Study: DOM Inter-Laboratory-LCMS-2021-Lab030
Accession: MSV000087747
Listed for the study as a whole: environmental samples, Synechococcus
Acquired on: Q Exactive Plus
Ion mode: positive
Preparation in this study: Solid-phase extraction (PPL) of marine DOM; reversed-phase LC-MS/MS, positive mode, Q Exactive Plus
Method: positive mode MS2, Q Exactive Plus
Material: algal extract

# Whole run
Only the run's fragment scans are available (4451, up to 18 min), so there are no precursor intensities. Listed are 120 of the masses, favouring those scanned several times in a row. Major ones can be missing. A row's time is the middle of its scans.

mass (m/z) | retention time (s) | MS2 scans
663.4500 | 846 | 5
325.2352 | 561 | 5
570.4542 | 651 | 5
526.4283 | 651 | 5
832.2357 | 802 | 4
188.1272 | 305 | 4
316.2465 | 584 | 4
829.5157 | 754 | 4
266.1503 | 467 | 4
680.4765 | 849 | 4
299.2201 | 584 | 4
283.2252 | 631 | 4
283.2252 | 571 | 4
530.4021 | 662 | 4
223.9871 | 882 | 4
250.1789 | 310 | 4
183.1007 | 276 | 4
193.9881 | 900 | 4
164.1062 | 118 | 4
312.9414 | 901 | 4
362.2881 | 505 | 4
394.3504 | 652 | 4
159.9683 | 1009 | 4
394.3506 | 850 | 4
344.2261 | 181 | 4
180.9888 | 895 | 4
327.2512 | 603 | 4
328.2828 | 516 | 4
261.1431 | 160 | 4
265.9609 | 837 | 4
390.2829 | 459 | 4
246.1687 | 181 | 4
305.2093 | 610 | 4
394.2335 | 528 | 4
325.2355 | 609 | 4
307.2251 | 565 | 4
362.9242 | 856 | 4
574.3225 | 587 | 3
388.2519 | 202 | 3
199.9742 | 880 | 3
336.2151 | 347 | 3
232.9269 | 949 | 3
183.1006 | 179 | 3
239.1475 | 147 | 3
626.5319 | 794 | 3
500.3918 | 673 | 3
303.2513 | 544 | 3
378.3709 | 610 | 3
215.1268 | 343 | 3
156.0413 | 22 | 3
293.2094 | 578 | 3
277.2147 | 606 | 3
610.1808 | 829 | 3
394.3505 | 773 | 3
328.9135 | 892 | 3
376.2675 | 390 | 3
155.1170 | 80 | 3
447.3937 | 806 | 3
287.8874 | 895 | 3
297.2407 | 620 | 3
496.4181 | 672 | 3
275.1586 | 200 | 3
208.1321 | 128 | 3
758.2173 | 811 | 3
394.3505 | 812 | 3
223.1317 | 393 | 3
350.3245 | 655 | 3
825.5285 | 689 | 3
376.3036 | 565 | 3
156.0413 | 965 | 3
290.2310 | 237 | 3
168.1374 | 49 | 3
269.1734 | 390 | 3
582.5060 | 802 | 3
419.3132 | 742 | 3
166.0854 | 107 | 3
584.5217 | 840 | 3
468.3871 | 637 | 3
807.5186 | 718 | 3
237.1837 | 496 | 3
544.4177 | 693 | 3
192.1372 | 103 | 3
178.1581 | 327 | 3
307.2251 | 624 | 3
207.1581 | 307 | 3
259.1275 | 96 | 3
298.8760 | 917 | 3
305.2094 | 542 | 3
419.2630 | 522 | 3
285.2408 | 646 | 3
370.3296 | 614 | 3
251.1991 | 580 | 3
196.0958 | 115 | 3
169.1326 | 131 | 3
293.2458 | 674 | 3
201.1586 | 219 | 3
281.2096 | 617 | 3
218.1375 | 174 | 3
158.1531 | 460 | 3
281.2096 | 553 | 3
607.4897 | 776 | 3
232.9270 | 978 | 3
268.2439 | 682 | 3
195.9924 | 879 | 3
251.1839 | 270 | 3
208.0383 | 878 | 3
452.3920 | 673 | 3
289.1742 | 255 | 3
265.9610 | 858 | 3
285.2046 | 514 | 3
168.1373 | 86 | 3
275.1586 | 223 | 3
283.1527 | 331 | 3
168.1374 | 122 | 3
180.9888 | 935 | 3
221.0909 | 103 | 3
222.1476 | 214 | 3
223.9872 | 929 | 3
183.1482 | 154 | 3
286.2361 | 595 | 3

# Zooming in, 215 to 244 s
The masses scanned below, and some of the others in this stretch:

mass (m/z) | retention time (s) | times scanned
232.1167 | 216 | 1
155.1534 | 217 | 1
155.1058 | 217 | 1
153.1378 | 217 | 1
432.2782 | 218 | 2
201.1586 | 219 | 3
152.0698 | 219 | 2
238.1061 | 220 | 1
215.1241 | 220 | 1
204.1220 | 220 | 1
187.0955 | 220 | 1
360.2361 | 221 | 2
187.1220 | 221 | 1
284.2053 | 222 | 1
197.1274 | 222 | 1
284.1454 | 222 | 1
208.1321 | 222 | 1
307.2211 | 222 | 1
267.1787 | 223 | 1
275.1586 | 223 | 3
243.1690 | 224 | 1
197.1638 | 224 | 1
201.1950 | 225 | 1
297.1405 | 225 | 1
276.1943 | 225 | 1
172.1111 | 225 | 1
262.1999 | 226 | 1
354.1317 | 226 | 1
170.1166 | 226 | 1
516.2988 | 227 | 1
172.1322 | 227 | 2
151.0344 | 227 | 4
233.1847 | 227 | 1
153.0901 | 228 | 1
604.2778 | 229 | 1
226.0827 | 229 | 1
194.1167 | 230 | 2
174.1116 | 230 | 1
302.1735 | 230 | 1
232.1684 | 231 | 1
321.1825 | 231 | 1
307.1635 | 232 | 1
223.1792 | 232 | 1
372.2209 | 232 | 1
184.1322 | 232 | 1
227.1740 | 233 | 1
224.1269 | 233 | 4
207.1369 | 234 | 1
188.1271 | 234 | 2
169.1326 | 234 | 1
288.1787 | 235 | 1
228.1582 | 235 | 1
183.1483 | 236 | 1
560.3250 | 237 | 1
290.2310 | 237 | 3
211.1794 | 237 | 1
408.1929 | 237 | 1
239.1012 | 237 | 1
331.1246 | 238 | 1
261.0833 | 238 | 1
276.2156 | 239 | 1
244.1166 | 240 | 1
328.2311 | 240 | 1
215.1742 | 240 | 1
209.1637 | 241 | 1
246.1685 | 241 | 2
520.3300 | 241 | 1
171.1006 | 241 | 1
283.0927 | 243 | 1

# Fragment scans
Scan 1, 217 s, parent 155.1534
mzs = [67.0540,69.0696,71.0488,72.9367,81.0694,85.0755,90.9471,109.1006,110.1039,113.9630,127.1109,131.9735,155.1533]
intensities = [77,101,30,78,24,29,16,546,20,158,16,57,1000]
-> The ion is C9H19N2+. Confidence 0.95.
Fragment ions: 67.0540: C5H7+ (loss of C4H12N2) | 69.0696: C5H9+ (loss of C4H10N2) | 81.0694: C6H9+ (loss of C3H10N2) | 85.0755: C4H9N2+ (loss of C5H10) | 109.1006: C8H13+ (loss of CH6N2) | 155.1533: C9H19N2+ precursor

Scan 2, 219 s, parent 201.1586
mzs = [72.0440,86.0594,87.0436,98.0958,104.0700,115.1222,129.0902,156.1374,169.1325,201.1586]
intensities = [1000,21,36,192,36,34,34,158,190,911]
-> Likely formula C10H20N2O2 ([M+H]+, ion C10H21N2O2+). Confidence 0.77.
Fragment ions: 72.0440: C3H6NO+ | 98.0958: C6H12N+ | 156.1374: C9H18NO+ (loss of CH3NO) | 169.1325: C9H17N2O+ (loss of CH4O) | 201.1586: C10H21N2O2+ precursor

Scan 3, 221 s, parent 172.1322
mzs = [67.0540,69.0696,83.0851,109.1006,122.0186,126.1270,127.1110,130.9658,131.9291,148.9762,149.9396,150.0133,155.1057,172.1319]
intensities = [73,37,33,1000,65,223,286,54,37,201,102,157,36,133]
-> The ion is C9H18NO2+. Confidence 1.00.
Fragment ions: 67.0540: C5H7+ | 109.1006: C8H13+ (loss of CH5NO2) | 126.1270: C8H16N+ (loss of CH2O2) | 127.1110: C8H15O+ (loss of CH3NO) | 172.1319: C9H18NO2+ precursor

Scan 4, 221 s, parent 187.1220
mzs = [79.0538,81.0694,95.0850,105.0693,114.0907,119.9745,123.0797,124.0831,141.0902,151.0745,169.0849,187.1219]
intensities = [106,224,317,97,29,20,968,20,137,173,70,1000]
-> Fragments with one fitting formula: 105.0693 C8H9+, 81.0694 C6H9+, 79.0538 C6H7+.

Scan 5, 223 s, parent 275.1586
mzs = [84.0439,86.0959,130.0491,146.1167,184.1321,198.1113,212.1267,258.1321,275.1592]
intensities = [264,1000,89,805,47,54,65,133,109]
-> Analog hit: gamma-Glutamylleucine | CC(C)CC(NC(=O)CCC(N)C(=O)O)C(=O)O | [M+H]+ | delta +14.0157 | +CH2. (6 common, 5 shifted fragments) That gives C12H22N2O5 ([M+H]+). Most simply one more CH2 (methylated form or homolog), position undetermined.
Fragment ions: 84.0439: C4H6NO+ | 86.0959: C5H12N+ | 130.0491: C5H8NO3+ | 146.1167: C7H16NO2+ | 184.1321: C10H18NO2+ (loss of C2H5NO3) | 198.1113: C10H16NO3+ (loss of C2H7NO2) | 212.1267: C11H18NO3+ (loss of CH5NO2) | 258.1321: C12H20NO5+ (loss of NH3) | 275.1592: C12H23N2O5+ precursor

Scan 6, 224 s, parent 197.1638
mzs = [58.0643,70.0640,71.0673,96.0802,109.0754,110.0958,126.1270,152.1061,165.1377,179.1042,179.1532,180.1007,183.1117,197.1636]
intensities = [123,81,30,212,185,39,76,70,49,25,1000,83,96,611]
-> The ion is C11H21N2O+. Confidence 0.98.
Fragment ions: 58.0643: C3H8N+ | 70.0640: C4H8N+ | 96.0802: C6H10N+ | 109.0754: C6H9N2+ (loss of C5H12O) | 126.1270: C8H16N+ (loss of C3H5NO) | 152.1061: C9H14NO+ (loss of C2H7N) | 165.1377: C10H17N2+ (loss of CH4O) | 179.1532: C11H19N2+ (loss of H2O) | 197.1636: C11H21N2O+ precursor

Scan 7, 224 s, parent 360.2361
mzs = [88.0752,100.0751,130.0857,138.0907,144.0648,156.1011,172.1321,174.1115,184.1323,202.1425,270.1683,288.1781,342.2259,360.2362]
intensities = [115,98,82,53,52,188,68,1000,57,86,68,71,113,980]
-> Likely formula C18H33NO6 ([M+H]+, ion C18H34NO6+). Confidence 0.86.
Fragment ions: 88.0752: C4H10NO+ | 100.0751: C5H10NO+ | 130.0857: C6H12NO2+ | 138.0907: C8H12NO+ | 144.0648: C6H10NO3+ | 156.1011: C8H14NO2+ | 172.1321: C9H18NO2+ | 174.1115: C8H16NO3+ | 184.1323: C10H18NO2+ | 202.1425: C10H20NO3+ | 270.1683: C14H24NO4+ (loss of C4H10O2) | 288.1781: C14H26NO5+ (loss of C4H8O) | 342.2259: C18H32NO5+ (loss of H2O) | 360.2362: C18H34NO6+ precursor

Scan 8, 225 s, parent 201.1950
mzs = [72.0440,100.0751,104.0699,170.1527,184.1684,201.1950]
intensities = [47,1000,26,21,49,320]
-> Likely formula C11H24N2O ([M+H]+, ion C11H25N2O+). Confidence 0.99.
Chance of each structure for C11H24N2O [M+H]+: CCCCCCNCCCNC(C)=O (in silico), p=0.12 | CCC(C)C(C)NCCCNC(C)=O (in silico), p=0.05 | not listed, p=0.83
Fragment ions: 72.0440: C3H6NO+ | 100.0751: C5H10NO+ | 184.1684: C11H22NO+ (loss of NH3) | 201.1950: C11H25N2O+ precursor

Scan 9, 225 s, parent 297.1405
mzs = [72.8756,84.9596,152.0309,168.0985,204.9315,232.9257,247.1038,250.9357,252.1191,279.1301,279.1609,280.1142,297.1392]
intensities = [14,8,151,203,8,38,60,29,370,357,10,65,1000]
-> Comes out with scan 5, and the two masses fit one molecule, C12H22N2O5, as [M+H]+ there and [M+Na]+ here. That would make the ion C12H22N2NaO5+.
Chance of each structure for C12H22N2O5 [M+Na]+: 7-[[(4S)-4-amino-4-carboxybutanoyl]amino]heptanoic acid, NC(CCC(=O)NCCCCCCC(=O)O)C(=O)O, p=0.17 | COC(=O)CCCCCNC(=O)CCC(N)C(=O)O (in silico), p=0.04 | not listed, p=0.79
Fragment ions: 152.0309: C5H7NNaO3+ | 168.0985: C7H15NNaO2+ | 252.1191: C11H19NNaO4+ (loss of CH3NO) | 279.1301: C12H20N2NaO4+ (loss of H2O) | 280.1142: C12H19NNaO5+ (loss of NH3) | 297.1392: C12H22N2NaO5+ precursor

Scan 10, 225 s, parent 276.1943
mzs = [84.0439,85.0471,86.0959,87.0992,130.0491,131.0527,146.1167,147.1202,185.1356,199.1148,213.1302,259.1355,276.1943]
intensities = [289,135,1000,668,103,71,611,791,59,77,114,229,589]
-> Fragments with one fitting formula: 146.1167 C7H16NO2+, 86.0959 C5H12N+, 84.0439 C4H6NO+. Often a marker: 86.0959 (leucine or isoleucine immonium), 84.0439 (glutamate or glutamine fragment); isomers are possible.

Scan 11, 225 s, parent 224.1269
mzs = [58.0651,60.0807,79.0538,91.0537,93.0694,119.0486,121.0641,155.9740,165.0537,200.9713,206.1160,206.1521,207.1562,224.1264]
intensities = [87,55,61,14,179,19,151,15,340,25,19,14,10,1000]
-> The ion is C12H18NO3+. Confidence 1.00.
Fragment ions: 58.0651: C3H8N+ | 60.0807: C3H10N+ | 79.0538: C6H7+ | 91.0537: C7H7+ | 93.0694: C7H9+ | 119.0486: C8H7O+ | 121.0641: C8H9O+ | 165.0537: C9H9O3+ (loss of C3H9N) | 206.1160: C12H16NO2+ (loss of H2O) | 224.1264: C12H18NO3+ precursor

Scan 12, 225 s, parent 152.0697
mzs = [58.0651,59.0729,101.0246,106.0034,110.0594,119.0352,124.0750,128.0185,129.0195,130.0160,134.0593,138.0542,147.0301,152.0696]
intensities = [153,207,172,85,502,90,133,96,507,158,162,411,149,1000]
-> Likely formula C8H9NO2 ([M+H]+, ion C8H10NO2+). Confidence 0.92.
Chance of each structure for C8H9NO2 [M+H]+: Acetaminophen, CC(=O)Nc1ccc(O)cc1, p=0.13 | 1,5,6,7-tetrahydrocyclopenta[b]pyridine-2,4-dione, O=C1CC(=O)C2=C(CCC2)N1, p=0.04 | not listed, p=0.83
Fragment ions: 110.0594: C6H8NO+ (loss of C2H2O) | 119.0352: C7H5NO+• | 124.0750: C7H10NO+ (loss of CO) | 134.0593: C8H8NO+ (loss of H2O) | 138.0542: C7H8NO2+ (loss of CH2) | 152.0696: C8H10NO2+ precursor

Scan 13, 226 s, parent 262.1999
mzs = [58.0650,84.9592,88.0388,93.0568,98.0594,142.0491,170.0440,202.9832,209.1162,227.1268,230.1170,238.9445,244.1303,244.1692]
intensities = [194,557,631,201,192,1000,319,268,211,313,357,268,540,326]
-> Best ion formula, uncertain: C13H28NO4+. This spectrum alone may not be enough to confirm it.

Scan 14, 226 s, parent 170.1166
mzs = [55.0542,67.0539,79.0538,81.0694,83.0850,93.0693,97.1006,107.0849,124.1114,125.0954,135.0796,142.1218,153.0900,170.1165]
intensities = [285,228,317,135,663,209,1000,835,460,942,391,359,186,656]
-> Level 3: related to the [M+H-H2O]+ ion of Azelaic acid, O=C(O)CCCCCCCC(=O)O, with +HN -O (-0.9840 Da). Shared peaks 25, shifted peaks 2. Ion formula C9H16NO2+. The link is tentative.
Fragment ions: 55.0542: C4H7+ | 67.0539: C5H7+ | 79.0538: C6H7+ (loss of C3H9NO2) | 81.0694: C6H9+ (loss of C3H7NO2) | 83.0850: C6H11+ (loss of C3H5NO2) | 93.0693: C7H9+ (loss of C2H7NO2) | 97.1006: C7H13+ (loss of C2H3NO2) | 107.0849: C8H11+ (loss of CH5NO2) | 124.1114: C8H14N+ (loss of CH2O2) | 125.0954: C8H13O+ (loss of CH3NO) | 135.0796: C9H11O+ (loss of H2O + NH3) | 153.0900: C9H13O2+ (loss of NH3) | 170.1165: C9H16NO2+ precursor

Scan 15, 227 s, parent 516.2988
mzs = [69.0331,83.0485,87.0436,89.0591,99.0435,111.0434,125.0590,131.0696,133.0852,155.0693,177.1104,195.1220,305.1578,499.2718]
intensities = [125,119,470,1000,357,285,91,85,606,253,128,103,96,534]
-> Best ion formula, uncertain: C22H46NO12+. Confidence 0.69.
Chance of each structure for C22H42O12 [M+NH4]+: OCCOCCOCCOCCOC1COC2C(OCCOCCOCCOCCO)COC12, p=0.28 | O=C(CCCCC(=O)OCCOCCOCCOCCO)OCCOCCOCCOCCO, p=0.06 | OCCOCCOCCOCCOCCOC1COC2C(OCCOCCOCCO)COC12 (in silico), p=0.03 | not listed, p=0.63
Fragment ions: 69.0331: C4H5O+ | 83.0485: C5H7O+ | 87.0436: C4H7O2+ | 89.0591: C4H9O2+ | 99.0435: C5H7O2+ | 111.0434: C6H7O2+ | 125.0590: C7H9O2+ | 131.0696: C6H11O3+ | 133.0852: C6H13O3+ | 155.0693: C8H11O3+ | 177.1104: C8H17O4+ | 195.1220: C8H19O5+ | 499.2718: C22H43O12+ (loss of NH3)

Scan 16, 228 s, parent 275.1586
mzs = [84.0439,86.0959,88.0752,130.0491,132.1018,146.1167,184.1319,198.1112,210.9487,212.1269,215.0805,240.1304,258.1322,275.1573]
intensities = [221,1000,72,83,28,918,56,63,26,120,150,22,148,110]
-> Level 3: related to the [M+H]+ ion of gamma-Glutamylleucine, CC(C)CC(NC(=O)CCC(N)C(=O)O)C(=O)O, with +CH2 (+14.0157 Da). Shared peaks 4, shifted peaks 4. Formula C12H22N2O5, [M+H]+. Probably one more CH2 (methylated form or homolog); the site is not known.
Fragment ions: 84.0439: C4H6NO+ | 86.0959: C5H12N+ | 130.0491: C5H8NO3+ | 132.1018: C6H14NO2+ | 146.1167: C7H16NO2+ | 184.1319: C10H18NO2+ (loss of C2H5NO3) | 198.1112: C10H16NO3+ (loss of C2H7NO2) | 212.1269: C11H18NO3+ (loss of CH5NO2) | 258.1322: C12H20NO5+ (loss of NH3) | 275.1573: C12H23N2O5+ precursor

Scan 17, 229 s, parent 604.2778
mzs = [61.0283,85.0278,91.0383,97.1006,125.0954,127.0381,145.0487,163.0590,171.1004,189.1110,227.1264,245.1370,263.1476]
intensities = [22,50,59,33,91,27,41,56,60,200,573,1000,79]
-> Likely formula C24H42O16 ([M+NH4]+, ion C24H46NO16+). Confidence 0.99.
Fragment ions: 85.0278: C4H5O2+ | 91.0383: C3H7O3+ | 125.0954: C8H13O+ | 145.0487: C6H9O4+ | 163.0590: C6H11O5+ | 171.1004: C9H15O3+ | 189.1110: C9H17O4+ | 227.1264: C12H19O4+ | 245.1370: C12H21O5+ | 263.1476: C12H23O6+

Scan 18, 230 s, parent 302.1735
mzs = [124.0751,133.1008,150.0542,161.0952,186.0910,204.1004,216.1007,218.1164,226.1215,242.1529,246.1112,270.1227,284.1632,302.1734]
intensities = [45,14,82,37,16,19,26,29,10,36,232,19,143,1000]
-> Likely formula C18H23NO3 ([M+H]+, ion C18H24NO3+). Confidence 0.96.
Fragment ions: 124.0751: C7H10NO+ | 133.1008: C10H13+ | 150.0542: C8H8NO2+ | 161.0952: C11H13O+ | 186.0910: C12H12NO+ | 204.1004: C12H14NO2+ (loss of C6H10O) | 216.1007: C13H14NO2+ (loss of C5H10O) | 218.1164: C13H16NO2+ (loss of C5H8O) | 226.1215: C15H16NO+ (loss of C3H8O2) | 242.1529: C16H20NO+ (loss of C2H4O2) | 246.1112: C14H16NO3+ (loss of C4H8) | 284.1632: C18H22NO2+ (loss of H2O) | 302.1734: C18H24NO3+ precursor

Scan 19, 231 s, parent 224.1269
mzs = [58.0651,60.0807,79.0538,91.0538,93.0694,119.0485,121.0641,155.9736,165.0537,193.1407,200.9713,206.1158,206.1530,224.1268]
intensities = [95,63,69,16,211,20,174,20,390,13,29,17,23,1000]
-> The ion is C12H18NO3+. Confidence 1.00.
Fragment ions: 58.0651: C3H8N+ | 60.0807: C3H10N+ | 79.0538: C6H7+ | 91.0538: C7H7+ | 93.0694: C7H9+ | 119.0485: C8H7O+ | 121.0641: C8H9O+ | 165.0537: C9H9O3+ (loss of C3H9N) | 206.1158: C12H16NO2+ (loss of H2O) | 224.1268: C12H18NO3+ precursor

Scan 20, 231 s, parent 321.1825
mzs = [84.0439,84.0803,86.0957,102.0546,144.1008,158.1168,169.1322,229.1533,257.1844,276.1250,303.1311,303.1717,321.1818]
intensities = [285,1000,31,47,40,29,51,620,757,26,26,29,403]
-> Formula C14H28N2O4S ([M+H]+), rings plus double bonds: 2. No structure assigned.
Fragment ions: 84.0439: C4H6NO+ | 84.0803: C5H10N+ | 102.0546: C4H8NO2+ | 169.1322: C9H17N2O+ | 229.1533: C11H21N2O3+ (loss of C3H8OS) | 257.1844: C13H25N2O3+ (loss of CH4OS) | 321.1818: C14H29N2O4S+ precursor

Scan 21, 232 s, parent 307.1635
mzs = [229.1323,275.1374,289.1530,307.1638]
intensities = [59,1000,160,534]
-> Likely formula C16H22N2O4 ([M+H]+, ion C16H23N2O4+). Confidence 0.76.
Fragment ions: 229.1323: C14H17N2O+ (loss of C2H6O3) | 275.1374: C15H19N2O3+ (loss of CH4O) | 289.1530: C16H21N2O3+ (loss of H2O) | 307.1638: C16H23N2O4+ precursor

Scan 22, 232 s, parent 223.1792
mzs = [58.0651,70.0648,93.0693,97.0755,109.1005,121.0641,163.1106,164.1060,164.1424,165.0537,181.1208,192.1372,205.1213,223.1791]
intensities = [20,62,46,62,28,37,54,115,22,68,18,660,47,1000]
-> Likely formula C13H22N2O ([M+H]+, ion C13H23N2O+). Confidence 0.93.
Fragment ions: 70.0648: C4H8N+ | 93.0693: C7H9+ | 97.0755: C5H9N2+ | 109.1005: C8H13+ | 121.0641: C8H9O+ | 163.1106: C11H15O+ (loss of C2H8N2) | 164.1060: C10H14NO+ (loss of C3H9N) | 192.1372: C12H18NO+ (loss of CH5N) | 223.1791: C13H23N2O+ precursor

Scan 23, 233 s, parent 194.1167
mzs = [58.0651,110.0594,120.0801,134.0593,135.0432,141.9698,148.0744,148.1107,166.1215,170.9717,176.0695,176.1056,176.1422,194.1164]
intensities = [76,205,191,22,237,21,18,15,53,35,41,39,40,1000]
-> Likely formula C11H15NO2 ([M+H]+, ion C11H16NO2+). Confidence 0.72.
Fragment ions: 58.0651: C3H8N+ | 110.0594: C6H8NO+ (loss of C5H8O) | 120.0801: C8H10N+ (loss of C3H6O2) | 134.0593: C8H8NO+ (loss of C3H8O) | 135.0432: C8H7O2+ (loss of C3H9N) | 148.0744: C9H10NO+ (loss of C2H6O) | 148.1107: C10H14N+ (loss of CH2O2) | 166.1215: C10H16NO+ (loss of CO) | 176.1056: C11H14NO+ (loss of H2O) | 194.1164: C11H16NO2+ precursor

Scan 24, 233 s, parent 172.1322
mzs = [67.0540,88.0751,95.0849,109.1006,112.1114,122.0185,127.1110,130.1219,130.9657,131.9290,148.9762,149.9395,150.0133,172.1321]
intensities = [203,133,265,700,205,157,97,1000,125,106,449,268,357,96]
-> The ion is C9H18NO2+. Confidence 0.92.
Fragment ions: 67.0540: C5H7+ | 88.0751: C4H10NO+ (loss of C5H8O) | 95.0849: C7H11+ (loss of C2H7NO2) | 109.1006: C8H13+ (loss of CH5NO2) | 112.1114: C7H14N+ (loss of C2H4O2) | 127.1110: C8H15O+ (loss of CH3NO) | 130.1219: C7H16NO+ (loss of C2H2O) | 172.1321: C9H18NO2+ precursor

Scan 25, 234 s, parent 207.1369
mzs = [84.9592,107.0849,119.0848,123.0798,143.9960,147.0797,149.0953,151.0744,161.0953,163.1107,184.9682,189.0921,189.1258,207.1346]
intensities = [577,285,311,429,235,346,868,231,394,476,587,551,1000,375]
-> Losses from the precursor: H2O to 189.1258, C2H6O to 161.0953, C4H8 to 151.0744. Fragments with one fitting formula: 163.1107 C11H15O+, 151.0744 C9H11O2+, 149.0953 C10H13O+, 123.0798 C8H11O+, 119.0848 C9H11+, 107.0849 C8H11+.

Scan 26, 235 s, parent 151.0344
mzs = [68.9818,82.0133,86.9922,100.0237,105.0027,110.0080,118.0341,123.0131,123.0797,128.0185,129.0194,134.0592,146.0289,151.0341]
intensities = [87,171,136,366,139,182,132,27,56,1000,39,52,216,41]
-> Likely magnesium adduct ion: MgC5H7N2O2+. Confidence 0.79.

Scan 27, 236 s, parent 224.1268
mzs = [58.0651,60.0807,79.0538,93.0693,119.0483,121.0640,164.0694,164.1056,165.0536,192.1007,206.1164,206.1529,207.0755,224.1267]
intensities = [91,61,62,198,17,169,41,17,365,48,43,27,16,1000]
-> The ion is C12H18NO3+. Confidence 1.00.
Fragment ions: 58.0651: C3H8N+ | 60.0807: C3H10N+ | 79.0538: C6H7+ | 93.0693: C7H9+ | 119.0483: C8H7O+ | 121.0640: C8H9O+ | 164.0694: C9H10NO2+ (loss of C3H8O) | 164.1056: C10H14NO+ (loss of C2H4O2) | 165.0536: C9H9O3+ (loss of C3H9N) | 192.1007: C11H14NO2+ (loss of CH4O) | 206.1164: C12H16NO2+ (loss of H2O) | 224.1267: C12H18NO3+ precursor

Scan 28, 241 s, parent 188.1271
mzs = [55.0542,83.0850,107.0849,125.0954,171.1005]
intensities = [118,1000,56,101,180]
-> Likely formula C9H14O3 ([M+NH4]+, ion C9H18NO3+). Confidence 0.86.
Fragment ions: 55.0542: C4H7+ | 83.0850: C6H11+ | 107.0849: C8H11+ | 125.0954: C8H13O+ (loss of CH5NO2) | 171.1005: C9H15O3+ (loss of NH3)

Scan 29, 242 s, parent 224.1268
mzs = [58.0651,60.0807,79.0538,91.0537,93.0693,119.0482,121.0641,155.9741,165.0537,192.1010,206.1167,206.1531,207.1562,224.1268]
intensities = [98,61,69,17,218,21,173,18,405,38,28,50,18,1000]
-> The ion is C12H18NO3+. Confidence 1.00.
Fragment ions: 58.0651: C3H8N+ | 60.0807: C3H10N+ | 79.0538: C6H7+ | 91.0537: C7H7+ | 93.0693: C7H9+ | 119.0482: C8H7O+ | 121.0641: C8H9O+ | 165.0537: C9H9O3+ (loss of C3H9N) | 192.1010: C11H14NO2+ (loss of CH4O) | 206.1167: C12H16NO2+ (loss of H2O) | 224.1268: C12H18NO3+ precursor

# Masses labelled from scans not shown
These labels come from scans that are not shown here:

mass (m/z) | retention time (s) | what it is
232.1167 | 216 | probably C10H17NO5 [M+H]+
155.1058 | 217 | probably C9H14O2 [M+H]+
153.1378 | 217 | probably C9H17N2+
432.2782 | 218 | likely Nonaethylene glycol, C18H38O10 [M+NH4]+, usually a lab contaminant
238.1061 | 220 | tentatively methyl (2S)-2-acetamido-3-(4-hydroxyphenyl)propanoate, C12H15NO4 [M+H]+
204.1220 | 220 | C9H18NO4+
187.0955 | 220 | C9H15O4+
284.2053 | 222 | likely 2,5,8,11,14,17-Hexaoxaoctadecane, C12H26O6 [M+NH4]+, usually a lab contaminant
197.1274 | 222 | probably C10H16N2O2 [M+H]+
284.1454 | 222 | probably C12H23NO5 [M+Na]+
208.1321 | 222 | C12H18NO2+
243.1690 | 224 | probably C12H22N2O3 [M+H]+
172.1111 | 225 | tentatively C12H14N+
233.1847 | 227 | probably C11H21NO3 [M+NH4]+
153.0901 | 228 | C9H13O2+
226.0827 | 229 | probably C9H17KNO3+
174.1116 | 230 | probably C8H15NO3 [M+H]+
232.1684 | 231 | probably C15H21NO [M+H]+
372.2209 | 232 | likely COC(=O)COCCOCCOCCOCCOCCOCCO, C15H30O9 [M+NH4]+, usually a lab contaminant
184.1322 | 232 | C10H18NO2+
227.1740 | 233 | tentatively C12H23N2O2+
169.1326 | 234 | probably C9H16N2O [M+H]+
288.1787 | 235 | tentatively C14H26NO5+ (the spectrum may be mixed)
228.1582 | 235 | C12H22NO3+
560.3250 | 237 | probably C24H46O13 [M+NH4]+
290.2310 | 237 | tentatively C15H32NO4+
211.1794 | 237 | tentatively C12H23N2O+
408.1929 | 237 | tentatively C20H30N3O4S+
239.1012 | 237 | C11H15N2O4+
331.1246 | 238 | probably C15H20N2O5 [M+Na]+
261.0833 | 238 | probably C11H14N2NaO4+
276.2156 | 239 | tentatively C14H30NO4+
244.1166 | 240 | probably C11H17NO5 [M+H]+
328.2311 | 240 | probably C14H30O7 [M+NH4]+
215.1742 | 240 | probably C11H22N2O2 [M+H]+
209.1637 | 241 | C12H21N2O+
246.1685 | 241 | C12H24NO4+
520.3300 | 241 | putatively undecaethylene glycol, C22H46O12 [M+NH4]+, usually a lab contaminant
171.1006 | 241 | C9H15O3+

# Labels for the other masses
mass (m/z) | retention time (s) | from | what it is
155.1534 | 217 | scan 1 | C9H19N2+
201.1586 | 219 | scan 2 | probably C10H20N2O2 [M+H]+
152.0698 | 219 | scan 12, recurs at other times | probably C8H9NO2 [M+H]+ (perhaps background, or a peak's tail)
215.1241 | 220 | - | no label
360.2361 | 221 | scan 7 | probably C18H33NO6 [M+H]+
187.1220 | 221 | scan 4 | no label
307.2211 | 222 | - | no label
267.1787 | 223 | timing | probably [M+H]+ of the molecule that gives 284.2053 (likely 2,5,8,11,14,17-Hexaoxaoctadecane), usually a lab contaminant
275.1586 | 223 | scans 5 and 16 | probably C12H22N2O5 [M+H]+
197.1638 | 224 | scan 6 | C11H21N2O+
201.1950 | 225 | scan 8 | probably C11H24N2O [M+H]+
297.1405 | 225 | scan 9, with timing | probably [M+Na]+ of the molecule that gives 275.1586 (C12H22N2O5)
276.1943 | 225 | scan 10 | no label
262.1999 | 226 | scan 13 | tentatively C13H28NO4+
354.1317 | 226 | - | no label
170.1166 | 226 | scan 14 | C9H16NO2+
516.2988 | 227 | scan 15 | tentatively C22H46NO12+
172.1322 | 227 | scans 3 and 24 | C9H18NO2+
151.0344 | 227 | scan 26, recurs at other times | probably a magnesium adduct ion (perhaps background, or a peak's tail)
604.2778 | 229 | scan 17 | probably C24H42O16 [M+NH4]+
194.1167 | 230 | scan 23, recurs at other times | probably C11H15NO2 [M+H]+ (perhaps background, or a peak's tail)
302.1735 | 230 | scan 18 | probably C18H23NO3 [M+H]+
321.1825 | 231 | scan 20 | probably C14H28N2O4S [M+H]+
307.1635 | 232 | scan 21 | probably C16H22N2O4 [M+H]+
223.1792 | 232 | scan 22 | probably C13H22N2O [M+H]+
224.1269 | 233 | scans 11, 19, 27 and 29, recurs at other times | C12H18NO3+ (perhaps background, or a peak's tail)
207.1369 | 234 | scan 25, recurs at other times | no label (perhaps background, or a peak's tail)
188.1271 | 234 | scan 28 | probably C9H14O3 [M+NH4]+
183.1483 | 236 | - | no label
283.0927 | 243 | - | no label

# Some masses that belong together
- At 222 s, 2 masses probably come from one molecule, likely 2,5,8,11,14,17-Hexaoxaoctadecane (C12H26O6), usually a lab contaminant: 284.2053 [M+NH4]+ and 267.1787 [M+H]+.
- At 223 s, 2 masses probably come from one molecule, C12H22N2O5: 275.1586 [M+H]+ and 297.1405 [M+Na]+.